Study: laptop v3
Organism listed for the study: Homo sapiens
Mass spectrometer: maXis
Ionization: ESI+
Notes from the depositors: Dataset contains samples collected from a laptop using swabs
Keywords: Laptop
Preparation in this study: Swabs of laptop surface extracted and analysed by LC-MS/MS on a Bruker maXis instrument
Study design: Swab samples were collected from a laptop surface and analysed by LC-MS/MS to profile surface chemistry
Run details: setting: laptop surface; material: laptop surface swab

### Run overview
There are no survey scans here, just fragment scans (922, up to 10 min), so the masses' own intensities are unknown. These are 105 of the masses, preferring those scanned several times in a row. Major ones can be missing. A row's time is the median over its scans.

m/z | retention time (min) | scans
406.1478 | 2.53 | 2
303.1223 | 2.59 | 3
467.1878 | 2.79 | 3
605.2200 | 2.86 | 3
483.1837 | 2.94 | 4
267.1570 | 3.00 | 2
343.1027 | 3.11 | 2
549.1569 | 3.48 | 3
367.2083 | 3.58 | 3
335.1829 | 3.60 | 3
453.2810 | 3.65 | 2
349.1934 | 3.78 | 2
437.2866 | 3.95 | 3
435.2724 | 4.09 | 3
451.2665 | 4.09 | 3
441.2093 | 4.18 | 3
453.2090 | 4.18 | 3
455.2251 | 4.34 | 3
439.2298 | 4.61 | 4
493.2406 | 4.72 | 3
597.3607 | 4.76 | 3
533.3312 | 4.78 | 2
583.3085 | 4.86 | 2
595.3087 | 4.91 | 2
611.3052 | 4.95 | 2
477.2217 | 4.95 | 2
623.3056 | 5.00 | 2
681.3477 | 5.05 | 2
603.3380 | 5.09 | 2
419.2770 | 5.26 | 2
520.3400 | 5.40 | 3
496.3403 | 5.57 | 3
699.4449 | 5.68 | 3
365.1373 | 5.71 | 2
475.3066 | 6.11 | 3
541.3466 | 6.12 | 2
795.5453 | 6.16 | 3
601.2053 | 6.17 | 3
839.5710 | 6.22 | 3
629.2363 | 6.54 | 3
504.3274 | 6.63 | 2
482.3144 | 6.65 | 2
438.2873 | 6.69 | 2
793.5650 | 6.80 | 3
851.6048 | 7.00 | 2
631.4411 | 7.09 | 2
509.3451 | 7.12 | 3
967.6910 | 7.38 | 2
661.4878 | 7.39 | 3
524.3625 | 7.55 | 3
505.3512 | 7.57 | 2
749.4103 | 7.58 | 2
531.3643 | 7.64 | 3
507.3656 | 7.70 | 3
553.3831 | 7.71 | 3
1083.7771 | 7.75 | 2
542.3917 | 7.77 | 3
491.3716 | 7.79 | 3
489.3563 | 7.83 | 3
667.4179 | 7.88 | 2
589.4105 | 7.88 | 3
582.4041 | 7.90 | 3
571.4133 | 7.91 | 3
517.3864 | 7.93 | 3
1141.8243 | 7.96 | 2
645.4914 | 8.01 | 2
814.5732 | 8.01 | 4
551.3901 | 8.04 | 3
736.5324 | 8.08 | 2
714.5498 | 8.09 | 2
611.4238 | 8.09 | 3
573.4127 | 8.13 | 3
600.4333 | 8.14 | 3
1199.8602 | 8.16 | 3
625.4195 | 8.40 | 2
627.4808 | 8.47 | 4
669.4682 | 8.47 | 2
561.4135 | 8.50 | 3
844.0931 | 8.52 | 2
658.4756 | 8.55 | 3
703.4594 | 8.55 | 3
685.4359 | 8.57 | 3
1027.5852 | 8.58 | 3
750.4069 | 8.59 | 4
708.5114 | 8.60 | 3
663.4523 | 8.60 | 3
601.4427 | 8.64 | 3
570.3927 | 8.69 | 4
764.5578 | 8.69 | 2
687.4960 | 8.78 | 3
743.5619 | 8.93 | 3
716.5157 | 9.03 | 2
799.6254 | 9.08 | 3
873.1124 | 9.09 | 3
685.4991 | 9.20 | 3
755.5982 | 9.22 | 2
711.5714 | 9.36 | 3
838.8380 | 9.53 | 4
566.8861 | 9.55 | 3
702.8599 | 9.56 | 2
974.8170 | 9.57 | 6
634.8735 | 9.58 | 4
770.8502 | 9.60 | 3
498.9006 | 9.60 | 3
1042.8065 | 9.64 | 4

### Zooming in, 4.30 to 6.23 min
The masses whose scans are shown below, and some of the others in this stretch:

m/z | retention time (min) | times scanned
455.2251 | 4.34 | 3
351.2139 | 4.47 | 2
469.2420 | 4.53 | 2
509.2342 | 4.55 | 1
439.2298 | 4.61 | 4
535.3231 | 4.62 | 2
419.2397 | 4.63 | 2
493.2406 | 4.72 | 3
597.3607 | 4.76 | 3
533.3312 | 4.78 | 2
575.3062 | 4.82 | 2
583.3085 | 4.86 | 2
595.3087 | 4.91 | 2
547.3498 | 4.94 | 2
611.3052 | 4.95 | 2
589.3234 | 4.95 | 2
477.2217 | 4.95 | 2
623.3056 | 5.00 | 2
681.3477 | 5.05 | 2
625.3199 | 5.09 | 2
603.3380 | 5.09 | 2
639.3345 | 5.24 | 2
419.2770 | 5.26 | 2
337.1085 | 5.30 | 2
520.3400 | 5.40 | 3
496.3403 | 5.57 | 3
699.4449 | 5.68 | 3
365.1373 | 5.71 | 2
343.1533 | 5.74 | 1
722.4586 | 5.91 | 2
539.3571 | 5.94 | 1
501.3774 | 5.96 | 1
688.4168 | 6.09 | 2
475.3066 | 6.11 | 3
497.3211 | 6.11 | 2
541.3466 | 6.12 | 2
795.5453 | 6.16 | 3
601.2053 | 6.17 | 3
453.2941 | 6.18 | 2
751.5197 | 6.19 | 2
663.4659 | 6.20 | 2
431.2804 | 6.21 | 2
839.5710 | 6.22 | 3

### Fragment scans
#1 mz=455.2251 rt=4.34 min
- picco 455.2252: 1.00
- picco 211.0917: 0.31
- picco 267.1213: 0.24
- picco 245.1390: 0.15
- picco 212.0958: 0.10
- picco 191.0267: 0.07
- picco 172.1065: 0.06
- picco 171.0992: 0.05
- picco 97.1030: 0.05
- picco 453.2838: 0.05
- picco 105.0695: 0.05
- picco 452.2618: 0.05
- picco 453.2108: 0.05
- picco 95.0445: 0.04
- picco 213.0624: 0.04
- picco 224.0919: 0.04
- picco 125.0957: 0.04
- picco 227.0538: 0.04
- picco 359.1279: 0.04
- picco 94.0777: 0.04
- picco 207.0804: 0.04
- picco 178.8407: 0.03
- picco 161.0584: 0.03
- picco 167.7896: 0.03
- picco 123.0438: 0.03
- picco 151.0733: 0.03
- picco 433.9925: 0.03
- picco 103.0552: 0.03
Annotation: Best ion formula, uncertain: C21H36NaO9+. This scan alone may not settle the call.

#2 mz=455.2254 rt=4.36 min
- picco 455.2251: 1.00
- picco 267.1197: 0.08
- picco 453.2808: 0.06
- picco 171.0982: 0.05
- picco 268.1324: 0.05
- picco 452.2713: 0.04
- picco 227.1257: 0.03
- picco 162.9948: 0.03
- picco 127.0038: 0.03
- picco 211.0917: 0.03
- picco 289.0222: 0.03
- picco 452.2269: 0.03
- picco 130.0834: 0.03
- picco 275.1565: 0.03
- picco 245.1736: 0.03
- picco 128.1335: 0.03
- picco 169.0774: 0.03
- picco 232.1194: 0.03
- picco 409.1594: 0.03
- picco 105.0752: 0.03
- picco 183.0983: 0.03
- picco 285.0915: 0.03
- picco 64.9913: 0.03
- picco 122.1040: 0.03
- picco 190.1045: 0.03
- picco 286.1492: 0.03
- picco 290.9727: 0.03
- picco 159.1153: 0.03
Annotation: Best ion formula, uncertain: C21H36NaO9+. This scan alone may not settle the call.

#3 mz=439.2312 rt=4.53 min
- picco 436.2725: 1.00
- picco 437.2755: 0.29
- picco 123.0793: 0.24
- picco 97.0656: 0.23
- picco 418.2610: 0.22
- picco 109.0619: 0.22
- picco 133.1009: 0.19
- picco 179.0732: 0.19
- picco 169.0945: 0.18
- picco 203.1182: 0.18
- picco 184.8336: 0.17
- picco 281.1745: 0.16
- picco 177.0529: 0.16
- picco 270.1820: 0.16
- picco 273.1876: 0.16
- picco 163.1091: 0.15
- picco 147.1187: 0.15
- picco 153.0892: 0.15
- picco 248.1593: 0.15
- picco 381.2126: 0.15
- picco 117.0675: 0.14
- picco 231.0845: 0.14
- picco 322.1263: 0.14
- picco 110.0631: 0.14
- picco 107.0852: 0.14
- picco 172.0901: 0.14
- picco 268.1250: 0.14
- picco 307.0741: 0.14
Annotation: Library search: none. No confident formula. By mass alone: 133.1009 C10H13+, 107.0852 C8H11+, 97.0656 C6H9O+.

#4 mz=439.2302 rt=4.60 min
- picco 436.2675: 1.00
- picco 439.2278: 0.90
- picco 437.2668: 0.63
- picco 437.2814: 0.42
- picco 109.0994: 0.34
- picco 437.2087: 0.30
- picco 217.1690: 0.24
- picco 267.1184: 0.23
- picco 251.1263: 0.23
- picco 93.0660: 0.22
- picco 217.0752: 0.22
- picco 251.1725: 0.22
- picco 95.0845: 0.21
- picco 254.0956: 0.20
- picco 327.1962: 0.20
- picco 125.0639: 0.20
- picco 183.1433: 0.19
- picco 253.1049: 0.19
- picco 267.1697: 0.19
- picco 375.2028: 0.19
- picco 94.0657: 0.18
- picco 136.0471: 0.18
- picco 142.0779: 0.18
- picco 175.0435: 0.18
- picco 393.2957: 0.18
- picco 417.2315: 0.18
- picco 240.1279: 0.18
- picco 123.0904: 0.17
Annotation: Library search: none. No confident formula. By mass alone: 94.0657 C6H8N+.

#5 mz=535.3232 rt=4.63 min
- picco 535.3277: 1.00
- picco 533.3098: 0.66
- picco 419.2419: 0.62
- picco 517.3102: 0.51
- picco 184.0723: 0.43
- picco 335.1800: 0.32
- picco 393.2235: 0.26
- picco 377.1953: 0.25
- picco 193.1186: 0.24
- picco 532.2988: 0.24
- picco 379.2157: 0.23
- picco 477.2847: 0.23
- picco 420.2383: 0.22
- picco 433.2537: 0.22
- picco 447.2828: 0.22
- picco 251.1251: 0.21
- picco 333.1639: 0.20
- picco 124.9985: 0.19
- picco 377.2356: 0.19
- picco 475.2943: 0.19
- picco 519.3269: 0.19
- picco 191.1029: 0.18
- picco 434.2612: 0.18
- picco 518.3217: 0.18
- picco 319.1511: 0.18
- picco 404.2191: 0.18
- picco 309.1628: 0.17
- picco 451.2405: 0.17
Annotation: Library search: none. No confident formula. Mass differences fit H2O to 517.3102.

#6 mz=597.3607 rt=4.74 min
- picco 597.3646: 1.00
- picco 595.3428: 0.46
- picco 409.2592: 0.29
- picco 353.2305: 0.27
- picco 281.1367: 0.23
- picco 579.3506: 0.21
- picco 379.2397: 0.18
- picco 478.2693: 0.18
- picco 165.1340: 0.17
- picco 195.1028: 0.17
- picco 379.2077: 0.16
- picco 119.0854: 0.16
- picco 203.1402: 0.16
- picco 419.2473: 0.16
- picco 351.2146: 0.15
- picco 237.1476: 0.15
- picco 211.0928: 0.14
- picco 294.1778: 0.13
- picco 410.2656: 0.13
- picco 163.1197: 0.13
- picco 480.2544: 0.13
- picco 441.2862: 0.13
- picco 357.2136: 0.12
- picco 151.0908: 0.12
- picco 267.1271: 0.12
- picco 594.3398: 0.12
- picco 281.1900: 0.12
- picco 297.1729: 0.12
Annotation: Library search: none. No confident formula. Mass differences fit H2O to 579.3506. By mass alone: 119.0854 C9H11+.

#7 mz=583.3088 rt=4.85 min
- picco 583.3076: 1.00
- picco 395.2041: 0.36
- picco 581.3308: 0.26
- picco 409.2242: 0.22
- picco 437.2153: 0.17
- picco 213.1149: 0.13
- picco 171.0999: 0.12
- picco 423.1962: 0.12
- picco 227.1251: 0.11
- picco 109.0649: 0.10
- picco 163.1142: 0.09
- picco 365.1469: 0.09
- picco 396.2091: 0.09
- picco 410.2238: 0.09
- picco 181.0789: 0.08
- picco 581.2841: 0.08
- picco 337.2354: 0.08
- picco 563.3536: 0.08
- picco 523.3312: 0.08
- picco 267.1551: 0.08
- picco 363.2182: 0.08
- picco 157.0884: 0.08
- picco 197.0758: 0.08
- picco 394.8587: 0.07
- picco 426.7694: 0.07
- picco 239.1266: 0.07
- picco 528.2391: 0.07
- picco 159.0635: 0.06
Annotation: Best ion formula, uncertain: C28H48NaO11+.
Fragment ions:
583.3076: C28H48NaO11+ (precursor)
437.2153: C21H34NaO8+ loss of C7H14O3
423.1962: C20H32NaO8+ loss of C8H16O3
409.2242: C22H33O7+
363.2182: C21H31O5+
267.1551: C13H24NaO4+
227.1251: C10H20NaO4+
171.0999: C7H16NaO3+
159.0635: C5H12NaO4+
109.0649: C7H9O+

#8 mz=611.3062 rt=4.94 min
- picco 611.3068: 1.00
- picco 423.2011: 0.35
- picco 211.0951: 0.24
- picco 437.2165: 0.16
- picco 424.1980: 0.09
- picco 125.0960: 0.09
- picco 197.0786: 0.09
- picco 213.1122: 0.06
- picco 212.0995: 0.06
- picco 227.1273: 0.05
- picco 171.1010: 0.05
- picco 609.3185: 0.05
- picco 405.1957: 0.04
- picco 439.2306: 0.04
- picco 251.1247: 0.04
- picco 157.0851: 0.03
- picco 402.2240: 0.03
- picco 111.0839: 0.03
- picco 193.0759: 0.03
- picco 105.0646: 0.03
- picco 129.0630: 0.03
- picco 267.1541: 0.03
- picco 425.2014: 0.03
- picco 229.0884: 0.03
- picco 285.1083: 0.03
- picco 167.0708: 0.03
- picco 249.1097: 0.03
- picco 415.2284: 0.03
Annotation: Best ion formula, uncertain: C29H48NaO12+.
Fragment ions:
611.3068: C29H48NaO12+ (precursor)
415.2284: C19H36NaO8+ loss of C10H12O4
405.1957: C15H33O12+
285.1083: C15H18NaO4+
251.1247: C12H20NaO4+
249.1097: C12H18NaO4+
227.1273: C12H19O4+
213.1122: C11H17O4+
197.0786: C8H14NaO4+
171.1010: C9H15O3+
167.0708: C9H11O3+
157.0851: C8H13O3+
125.0960: C8H13O+

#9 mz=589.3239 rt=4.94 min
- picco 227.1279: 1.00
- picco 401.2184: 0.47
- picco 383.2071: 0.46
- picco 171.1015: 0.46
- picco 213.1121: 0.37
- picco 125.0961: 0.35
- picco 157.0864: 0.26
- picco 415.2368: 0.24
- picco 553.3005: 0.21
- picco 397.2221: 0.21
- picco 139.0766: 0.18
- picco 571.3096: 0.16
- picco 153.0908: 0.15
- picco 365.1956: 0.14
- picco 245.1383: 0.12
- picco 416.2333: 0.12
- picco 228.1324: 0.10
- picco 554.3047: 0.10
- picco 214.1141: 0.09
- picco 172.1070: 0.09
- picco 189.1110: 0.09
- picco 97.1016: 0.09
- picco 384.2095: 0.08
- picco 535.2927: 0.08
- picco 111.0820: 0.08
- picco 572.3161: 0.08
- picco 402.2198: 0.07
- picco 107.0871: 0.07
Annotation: Best ion formula, uncertain: C29H49O12+.
Fragment ions:
571.3096: C29H47O11+ loss of H2O
553.3005: C29H45O10+ loss of 2 H2O
535.2927: C29H43O9+ loss of 3 H2O
401.2184: C20H33O8+ loss of C9H16O4
397.2221: C21H33O7+ loss of C8H16O5
383.2071: C20H31O7+
365.1956: C20H29O6+
245.1383: C12H21O5+
227.1279: C12H19O4+
213.1121: C11H17O4+
189.1110: C9H17O4+
171.1015: C9H15O3+
157.0864: C8H13O3+
153.0908: C9H13O2+
125.0961: C8H13O+
97.1016: C7H13+

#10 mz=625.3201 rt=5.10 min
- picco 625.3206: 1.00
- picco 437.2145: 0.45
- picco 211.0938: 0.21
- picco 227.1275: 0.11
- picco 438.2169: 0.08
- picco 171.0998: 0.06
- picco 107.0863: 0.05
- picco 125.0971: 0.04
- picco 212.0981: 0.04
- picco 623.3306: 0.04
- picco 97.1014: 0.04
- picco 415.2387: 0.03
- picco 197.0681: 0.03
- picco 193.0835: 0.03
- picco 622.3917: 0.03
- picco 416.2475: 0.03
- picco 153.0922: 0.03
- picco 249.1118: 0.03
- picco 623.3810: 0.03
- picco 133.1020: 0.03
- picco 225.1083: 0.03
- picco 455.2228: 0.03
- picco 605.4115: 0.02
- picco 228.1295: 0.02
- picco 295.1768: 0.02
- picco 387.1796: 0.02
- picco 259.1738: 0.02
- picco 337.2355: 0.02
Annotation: Best ion formula, uncertain: C30H50NaO12+.
Fragment ions:
625.3206: C30H50NaO12+ (precursor)
455.2228: C21H36NaO9+ loss of C9H14O3
387.1796: C20H28NaO6+
295.1768: C13H27O7+
249.1118: C14H17O4+
227.1275: C12H19O4+
225.1083: C10H18NaO4+
211.0938: C9H16NaO4+
193.0835: C9H14NaO3+
171.0998: C7H16NaO3+
133.1020: C10H13+
107.0863: C8H11+
97.1014: C7H13+

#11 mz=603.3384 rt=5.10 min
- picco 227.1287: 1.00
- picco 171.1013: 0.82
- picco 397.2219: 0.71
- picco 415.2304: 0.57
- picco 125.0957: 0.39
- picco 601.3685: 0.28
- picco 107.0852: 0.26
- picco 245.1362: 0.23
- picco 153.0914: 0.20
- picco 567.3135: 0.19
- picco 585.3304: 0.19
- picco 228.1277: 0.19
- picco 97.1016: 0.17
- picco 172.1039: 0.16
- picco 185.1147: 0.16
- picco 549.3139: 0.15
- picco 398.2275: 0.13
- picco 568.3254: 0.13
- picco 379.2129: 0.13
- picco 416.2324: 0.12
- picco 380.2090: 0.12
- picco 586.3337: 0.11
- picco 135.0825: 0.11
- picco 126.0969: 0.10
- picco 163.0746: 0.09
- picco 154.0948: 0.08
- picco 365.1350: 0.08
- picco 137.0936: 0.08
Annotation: Best ion formula, uncertain: C30H51O12+.
Fragment ions:
586.3337: C30H50O11+•
585.3304: C30H49O11+ loss of H2O
568.3254: C30H48O10+•
567.3135: C30H47O10+ loss of 2 H2O
415.2304: C21H35O8+ loss of C9H16O4
397.2219: C21H33O7+
379.2129: C21H31O6+
227.1287: C12H19O4+
171.1013: C9H15O3+
163.0746: C10H11O2+
153.0914: C9H13O2+
125.0957: C8H13O+
107.0852: C8H11+
97.1016: C7H13+

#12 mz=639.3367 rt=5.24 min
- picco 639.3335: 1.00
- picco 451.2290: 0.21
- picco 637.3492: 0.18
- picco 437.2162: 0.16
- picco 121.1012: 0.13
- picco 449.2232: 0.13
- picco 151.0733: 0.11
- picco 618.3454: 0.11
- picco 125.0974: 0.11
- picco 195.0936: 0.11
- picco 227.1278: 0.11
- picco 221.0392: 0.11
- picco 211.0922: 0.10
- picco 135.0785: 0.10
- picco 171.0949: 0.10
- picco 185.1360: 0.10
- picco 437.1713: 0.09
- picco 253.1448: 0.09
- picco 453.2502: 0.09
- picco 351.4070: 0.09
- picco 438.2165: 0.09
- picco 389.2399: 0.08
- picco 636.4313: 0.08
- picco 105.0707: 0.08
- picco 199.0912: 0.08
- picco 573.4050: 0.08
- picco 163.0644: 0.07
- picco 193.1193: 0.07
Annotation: Best ion formula, uncertain: C31H52NaO12+. This ion alone may not settle the call.

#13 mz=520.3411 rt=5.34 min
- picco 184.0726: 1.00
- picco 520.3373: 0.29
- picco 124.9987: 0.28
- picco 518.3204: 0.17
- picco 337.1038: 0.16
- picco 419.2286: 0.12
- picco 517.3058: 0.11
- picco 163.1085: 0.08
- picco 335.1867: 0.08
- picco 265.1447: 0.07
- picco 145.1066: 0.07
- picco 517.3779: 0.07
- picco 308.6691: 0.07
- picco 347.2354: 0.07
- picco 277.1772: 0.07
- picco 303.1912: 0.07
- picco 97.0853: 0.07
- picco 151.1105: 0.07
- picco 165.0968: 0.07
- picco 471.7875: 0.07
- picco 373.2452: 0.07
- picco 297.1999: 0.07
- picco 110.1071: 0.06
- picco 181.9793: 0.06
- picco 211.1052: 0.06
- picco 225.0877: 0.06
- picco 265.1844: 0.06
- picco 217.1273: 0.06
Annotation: Best ion formula, uncertain: C26H51NO7P+. Class: Glycerophospholipids.
Fragment ions:
520.3373: C26H51NO7P+ (precursor)
347.2354: C18H36O4P+ loss of C8H15NO3
265.1447: C15H21O4+
225.0877: C8H18O5P+
184.0726: C5H15NO4P+
124.9987: C2H6O4P+

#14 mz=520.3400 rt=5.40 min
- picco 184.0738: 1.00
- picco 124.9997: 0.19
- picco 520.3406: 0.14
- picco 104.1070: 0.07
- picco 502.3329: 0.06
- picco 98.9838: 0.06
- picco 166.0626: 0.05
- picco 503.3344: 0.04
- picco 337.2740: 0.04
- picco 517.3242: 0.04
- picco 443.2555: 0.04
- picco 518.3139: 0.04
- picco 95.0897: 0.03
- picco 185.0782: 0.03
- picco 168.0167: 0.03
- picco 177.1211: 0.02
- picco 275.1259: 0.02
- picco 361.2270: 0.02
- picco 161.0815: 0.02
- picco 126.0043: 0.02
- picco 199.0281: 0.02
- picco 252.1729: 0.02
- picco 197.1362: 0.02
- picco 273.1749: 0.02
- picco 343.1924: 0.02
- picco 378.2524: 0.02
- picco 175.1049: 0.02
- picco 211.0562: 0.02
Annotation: LPC 18:2, C26H50NO7P, [M+H]+; lysophosphatidylcholine by its class-specific fragments.
Fragment ions:
520.3406: C26H51NO7P+ (precursor)
184.0738: C5H15NO4P+
166.0626: C5H13NO3P+
124.9997: C2H6O4P+
104.1070: C5H14NO+
98.9838: H4O4P+

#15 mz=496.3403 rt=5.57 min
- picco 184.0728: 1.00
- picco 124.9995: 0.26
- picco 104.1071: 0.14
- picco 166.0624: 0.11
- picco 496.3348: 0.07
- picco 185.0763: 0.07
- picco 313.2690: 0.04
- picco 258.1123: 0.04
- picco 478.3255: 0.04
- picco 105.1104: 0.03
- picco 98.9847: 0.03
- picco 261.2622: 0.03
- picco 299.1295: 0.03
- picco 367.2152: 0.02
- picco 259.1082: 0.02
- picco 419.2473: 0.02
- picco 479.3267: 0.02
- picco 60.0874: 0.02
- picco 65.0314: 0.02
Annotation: lysophosphatidylcholine; LPC 16:0; C24H50NO7P; [M+H]+.
Fragment ions:
496.3348: C24H51NO7P+ (precursor)
184.0728: C5H15NO4P+
166.0624: C5H13NO3P+
124.9995: C2H6O4P+
104.1071: C5H14NO+

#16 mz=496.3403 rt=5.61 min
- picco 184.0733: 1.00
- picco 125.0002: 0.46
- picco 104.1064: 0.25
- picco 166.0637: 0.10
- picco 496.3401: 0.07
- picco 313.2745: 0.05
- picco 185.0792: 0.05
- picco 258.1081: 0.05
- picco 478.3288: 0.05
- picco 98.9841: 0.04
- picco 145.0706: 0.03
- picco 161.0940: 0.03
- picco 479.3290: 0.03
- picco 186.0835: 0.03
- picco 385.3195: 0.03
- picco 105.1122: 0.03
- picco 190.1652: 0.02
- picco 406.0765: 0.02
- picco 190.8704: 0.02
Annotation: Lipid: LPC 16:0 (C24H50NO7P, [M+H]+). Branching and the place of the chain on the backbone are not determined.
Fragment ions:
496.3401: C24H51NO7P+ (precursor)
478.3288: C24H49NO6P+ loss of H2O
313.2745: C19H37O3+ loss of C5H14NO4P
184.0733: C5H15NO4P+
166.0637: C5H13NO3P+
125.0002: C2H6O4P+
104.1064: C5H14NO+
98.9841: H4O4P+

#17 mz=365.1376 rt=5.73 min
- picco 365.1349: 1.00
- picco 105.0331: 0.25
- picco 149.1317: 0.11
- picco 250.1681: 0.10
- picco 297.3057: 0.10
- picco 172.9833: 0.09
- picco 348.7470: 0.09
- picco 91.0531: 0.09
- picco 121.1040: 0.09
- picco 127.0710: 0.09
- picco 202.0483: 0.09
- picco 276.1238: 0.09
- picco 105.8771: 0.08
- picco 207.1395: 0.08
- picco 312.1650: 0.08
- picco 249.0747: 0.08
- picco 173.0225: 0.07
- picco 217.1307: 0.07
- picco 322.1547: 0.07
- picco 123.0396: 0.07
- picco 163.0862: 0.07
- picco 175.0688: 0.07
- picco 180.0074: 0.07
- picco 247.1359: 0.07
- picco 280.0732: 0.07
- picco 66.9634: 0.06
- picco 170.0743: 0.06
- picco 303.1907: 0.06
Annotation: Best ion formula, uncertain: C20H22NaO5+. This ion alone may not settle the call.

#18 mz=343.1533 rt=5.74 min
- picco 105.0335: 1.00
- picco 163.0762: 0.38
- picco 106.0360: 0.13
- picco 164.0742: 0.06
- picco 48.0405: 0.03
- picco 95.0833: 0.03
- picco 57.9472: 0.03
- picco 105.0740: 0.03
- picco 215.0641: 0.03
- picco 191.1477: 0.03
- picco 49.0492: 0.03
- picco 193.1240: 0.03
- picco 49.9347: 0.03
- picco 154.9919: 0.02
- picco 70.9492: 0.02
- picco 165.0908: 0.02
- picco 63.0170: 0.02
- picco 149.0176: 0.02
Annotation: Tentatively Di(propylene glycol) dibenzoate, CC(COCC(C)OC(=O)c1ccccc1)OC(=O)c1ccccc1 (C20H22O5, [M+H]+). Class: Benzene and substituted derivatives. This scan alone may not settle the call.
Fragment ions:
163.0762: C10H11O2+ loss of C10H12O3
105.0335: C7H5O+
Chance of each structure for C20H22O5 [M+H]+:
Di(propylene glycol) dibenzoate, CC(COCC(C)OC(=O)c1ccccc1)OC(=O)c1ccccc1: 0.57
2-(2-benzoyloxypropoxy)propyl benzoate, CC(COC(=O)c1ccccc1)OCC(C)OC(=O)c1ccccc1: 0.13
3-(3-benzoyloxypropoxy)propyl benzoate, O=C(OCCCOCCCOC(=O)c1ccccc1)c1ccccc1: 0.10
2-(1-benzoyloxypropan-2-yloxy)propyl benzoate, CC(COC(=O)c1ccccc1)OC(C)COC(=O)c1ccccc1: 0.05
something else: 0.15

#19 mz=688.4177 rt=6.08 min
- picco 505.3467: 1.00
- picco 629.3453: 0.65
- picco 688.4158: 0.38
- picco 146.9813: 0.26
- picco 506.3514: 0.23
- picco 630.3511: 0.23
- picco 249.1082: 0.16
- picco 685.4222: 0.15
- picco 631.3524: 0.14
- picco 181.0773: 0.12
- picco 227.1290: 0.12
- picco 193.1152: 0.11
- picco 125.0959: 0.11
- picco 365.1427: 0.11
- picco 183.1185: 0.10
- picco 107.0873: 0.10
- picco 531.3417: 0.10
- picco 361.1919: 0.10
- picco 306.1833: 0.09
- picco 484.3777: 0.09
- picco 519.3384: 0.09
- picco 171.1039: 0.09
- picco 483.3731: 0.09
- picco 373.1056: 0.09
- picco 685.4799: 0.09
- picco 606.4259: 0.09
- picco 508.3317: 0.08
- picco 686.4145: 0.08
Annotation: Probably PC 25:1;O2, C33H64NO10P, as [M+Na]+.
Fragment ions:
688.4158: C33H64NNaO10P+ (precursor)
629.3453: C30H55NaO10P+ loss of C3H9N
249.1082: C12H18NaO4+
227.1290: C12H19O4+
146.9813: C2H5NaO4P+
125.0959: C8H13O+

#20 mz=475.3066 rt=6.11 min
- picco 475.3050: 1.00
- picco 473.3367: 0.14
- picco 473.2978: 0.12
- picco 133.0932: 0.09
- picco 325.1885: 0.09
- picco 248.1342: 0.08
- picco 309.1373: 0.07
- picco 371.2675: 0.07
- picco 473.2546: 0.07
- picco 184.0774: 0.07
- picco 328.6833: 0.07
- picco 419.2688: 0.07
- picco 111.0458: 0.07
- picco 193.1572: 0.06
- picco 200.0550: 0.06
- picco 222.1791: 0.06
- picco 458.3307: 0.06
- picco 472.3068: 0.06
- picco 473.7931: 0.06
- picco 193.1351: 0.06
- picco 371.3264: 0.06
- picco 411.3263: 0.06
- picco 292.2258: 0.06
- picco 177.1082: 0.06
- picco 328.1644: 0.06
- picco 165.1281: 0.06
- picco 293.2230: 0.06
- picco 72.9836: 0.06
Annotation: Best ion formula, uncertain: C28H43O6+. This scan alone may not settle the call.

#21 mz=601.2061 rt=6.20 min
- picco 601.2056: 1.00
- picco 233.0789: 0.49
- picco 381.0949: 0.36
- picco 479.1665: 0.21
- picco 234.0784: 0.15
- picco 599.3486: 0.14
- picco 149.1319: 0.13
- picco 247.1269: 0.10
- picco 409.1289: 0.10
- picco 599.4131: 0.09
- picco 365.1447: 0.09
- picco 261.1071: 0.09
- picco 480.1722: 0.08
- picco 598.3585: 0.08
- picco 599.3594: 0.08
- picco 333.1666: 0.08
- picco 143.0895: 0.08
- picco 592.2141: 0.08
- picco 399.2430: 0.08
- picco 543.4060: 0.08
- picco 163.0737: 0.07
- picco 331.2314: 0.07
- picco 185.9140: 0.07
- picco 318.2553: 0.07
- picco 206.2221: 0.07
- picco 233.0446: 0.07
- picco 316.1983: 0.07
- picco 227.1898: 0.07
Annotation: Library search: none. No confident formula. By mass alone: 149.1319 C11H17+.

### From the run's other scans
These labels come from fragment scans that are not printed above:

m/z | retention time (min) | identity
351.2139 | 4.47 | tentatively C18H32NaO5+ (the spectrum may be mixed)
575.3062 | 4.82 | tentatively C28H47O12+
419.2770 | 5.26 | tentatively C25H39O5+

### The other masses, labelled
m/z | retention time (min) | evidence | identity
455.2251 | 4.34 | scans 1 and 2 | tentatively C21H36NaO9+
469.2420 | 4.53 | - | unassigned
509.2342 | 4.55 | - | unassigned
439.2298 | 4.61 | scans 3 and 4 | unassigned
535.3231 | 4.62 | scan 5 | unassigned
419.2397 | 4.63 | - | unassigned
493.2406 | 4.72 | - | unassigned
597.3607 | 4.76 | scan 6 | unassigned
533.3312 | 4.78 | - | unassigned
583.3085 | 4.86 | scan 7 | tentatively C28H48NaO11+
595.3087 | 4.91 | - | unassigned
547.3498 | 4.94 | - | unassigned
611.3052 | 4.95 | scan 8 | tentatively C29H48NaO12+
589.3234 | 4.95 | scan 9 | tentatively C29H49O12+
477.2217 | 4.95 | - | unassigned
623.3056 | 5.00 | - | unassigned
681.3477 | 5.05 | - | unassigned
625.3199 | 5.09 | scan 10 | tentatively C30H50NaO12+
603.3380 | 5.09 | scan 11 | tentatively C30H51O12+
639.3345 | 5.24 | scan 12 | tentatively C31H52NaO12+
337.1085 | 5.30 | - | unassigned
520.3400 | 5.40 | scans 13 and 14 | LPC 18:2, C26H50NO7P [M+H]+
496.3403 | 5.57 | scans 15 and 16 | LPC 16:0, C24H50NO7P [M+H]+
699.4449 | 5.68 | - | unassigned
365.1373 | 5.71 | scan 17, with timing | probably [M+Na]+ of the molecule that gives 343.1533 (tentatively Di(propylene glycol) dibenzoate), usually a lab contaminant
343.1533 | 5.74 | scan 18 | tentatively Di(propylene glycol) dibenzoate, C20H22O5 [M+H]+, usually a lab contaminant
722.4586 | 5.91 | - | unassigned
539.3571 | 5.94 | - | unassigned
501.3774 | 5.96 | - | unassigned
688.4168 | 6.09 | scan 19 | likely PC 25:1;O2, C33H64NO10P [M+Na]+
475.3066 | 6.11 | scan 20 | tentatively C28H43O6+, in a PEG-type series, so probably a contaminant
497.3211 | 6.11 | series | probably an ethoxylated polymer, in a series 44.026 Da apart in neutral mass
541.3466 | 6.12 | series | probably an ethoxylated polymer, in a series 44.026 Da apart in neutral mass
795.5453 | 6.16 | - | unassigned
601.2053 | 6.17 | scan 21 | unassigned
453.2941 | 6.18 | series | probably an ethoxylated polymer, in a series 44.026 Da apart in neutral mass
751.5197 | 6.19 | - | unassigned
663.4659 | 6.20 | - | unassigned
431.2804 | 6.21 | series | probably an ethoxylated polymer, in a series 44.026 Da apart in neutral mass
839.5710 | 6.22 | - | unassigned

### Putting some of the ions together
- At 5.74 min, 2 masses probably come from one molecule, tentatively Di(propylene glycol) dibenzoate (C20H22O5), usually a lab contaminant: 343.1533 [M+H]+ and 365.1373 [M+Na]+.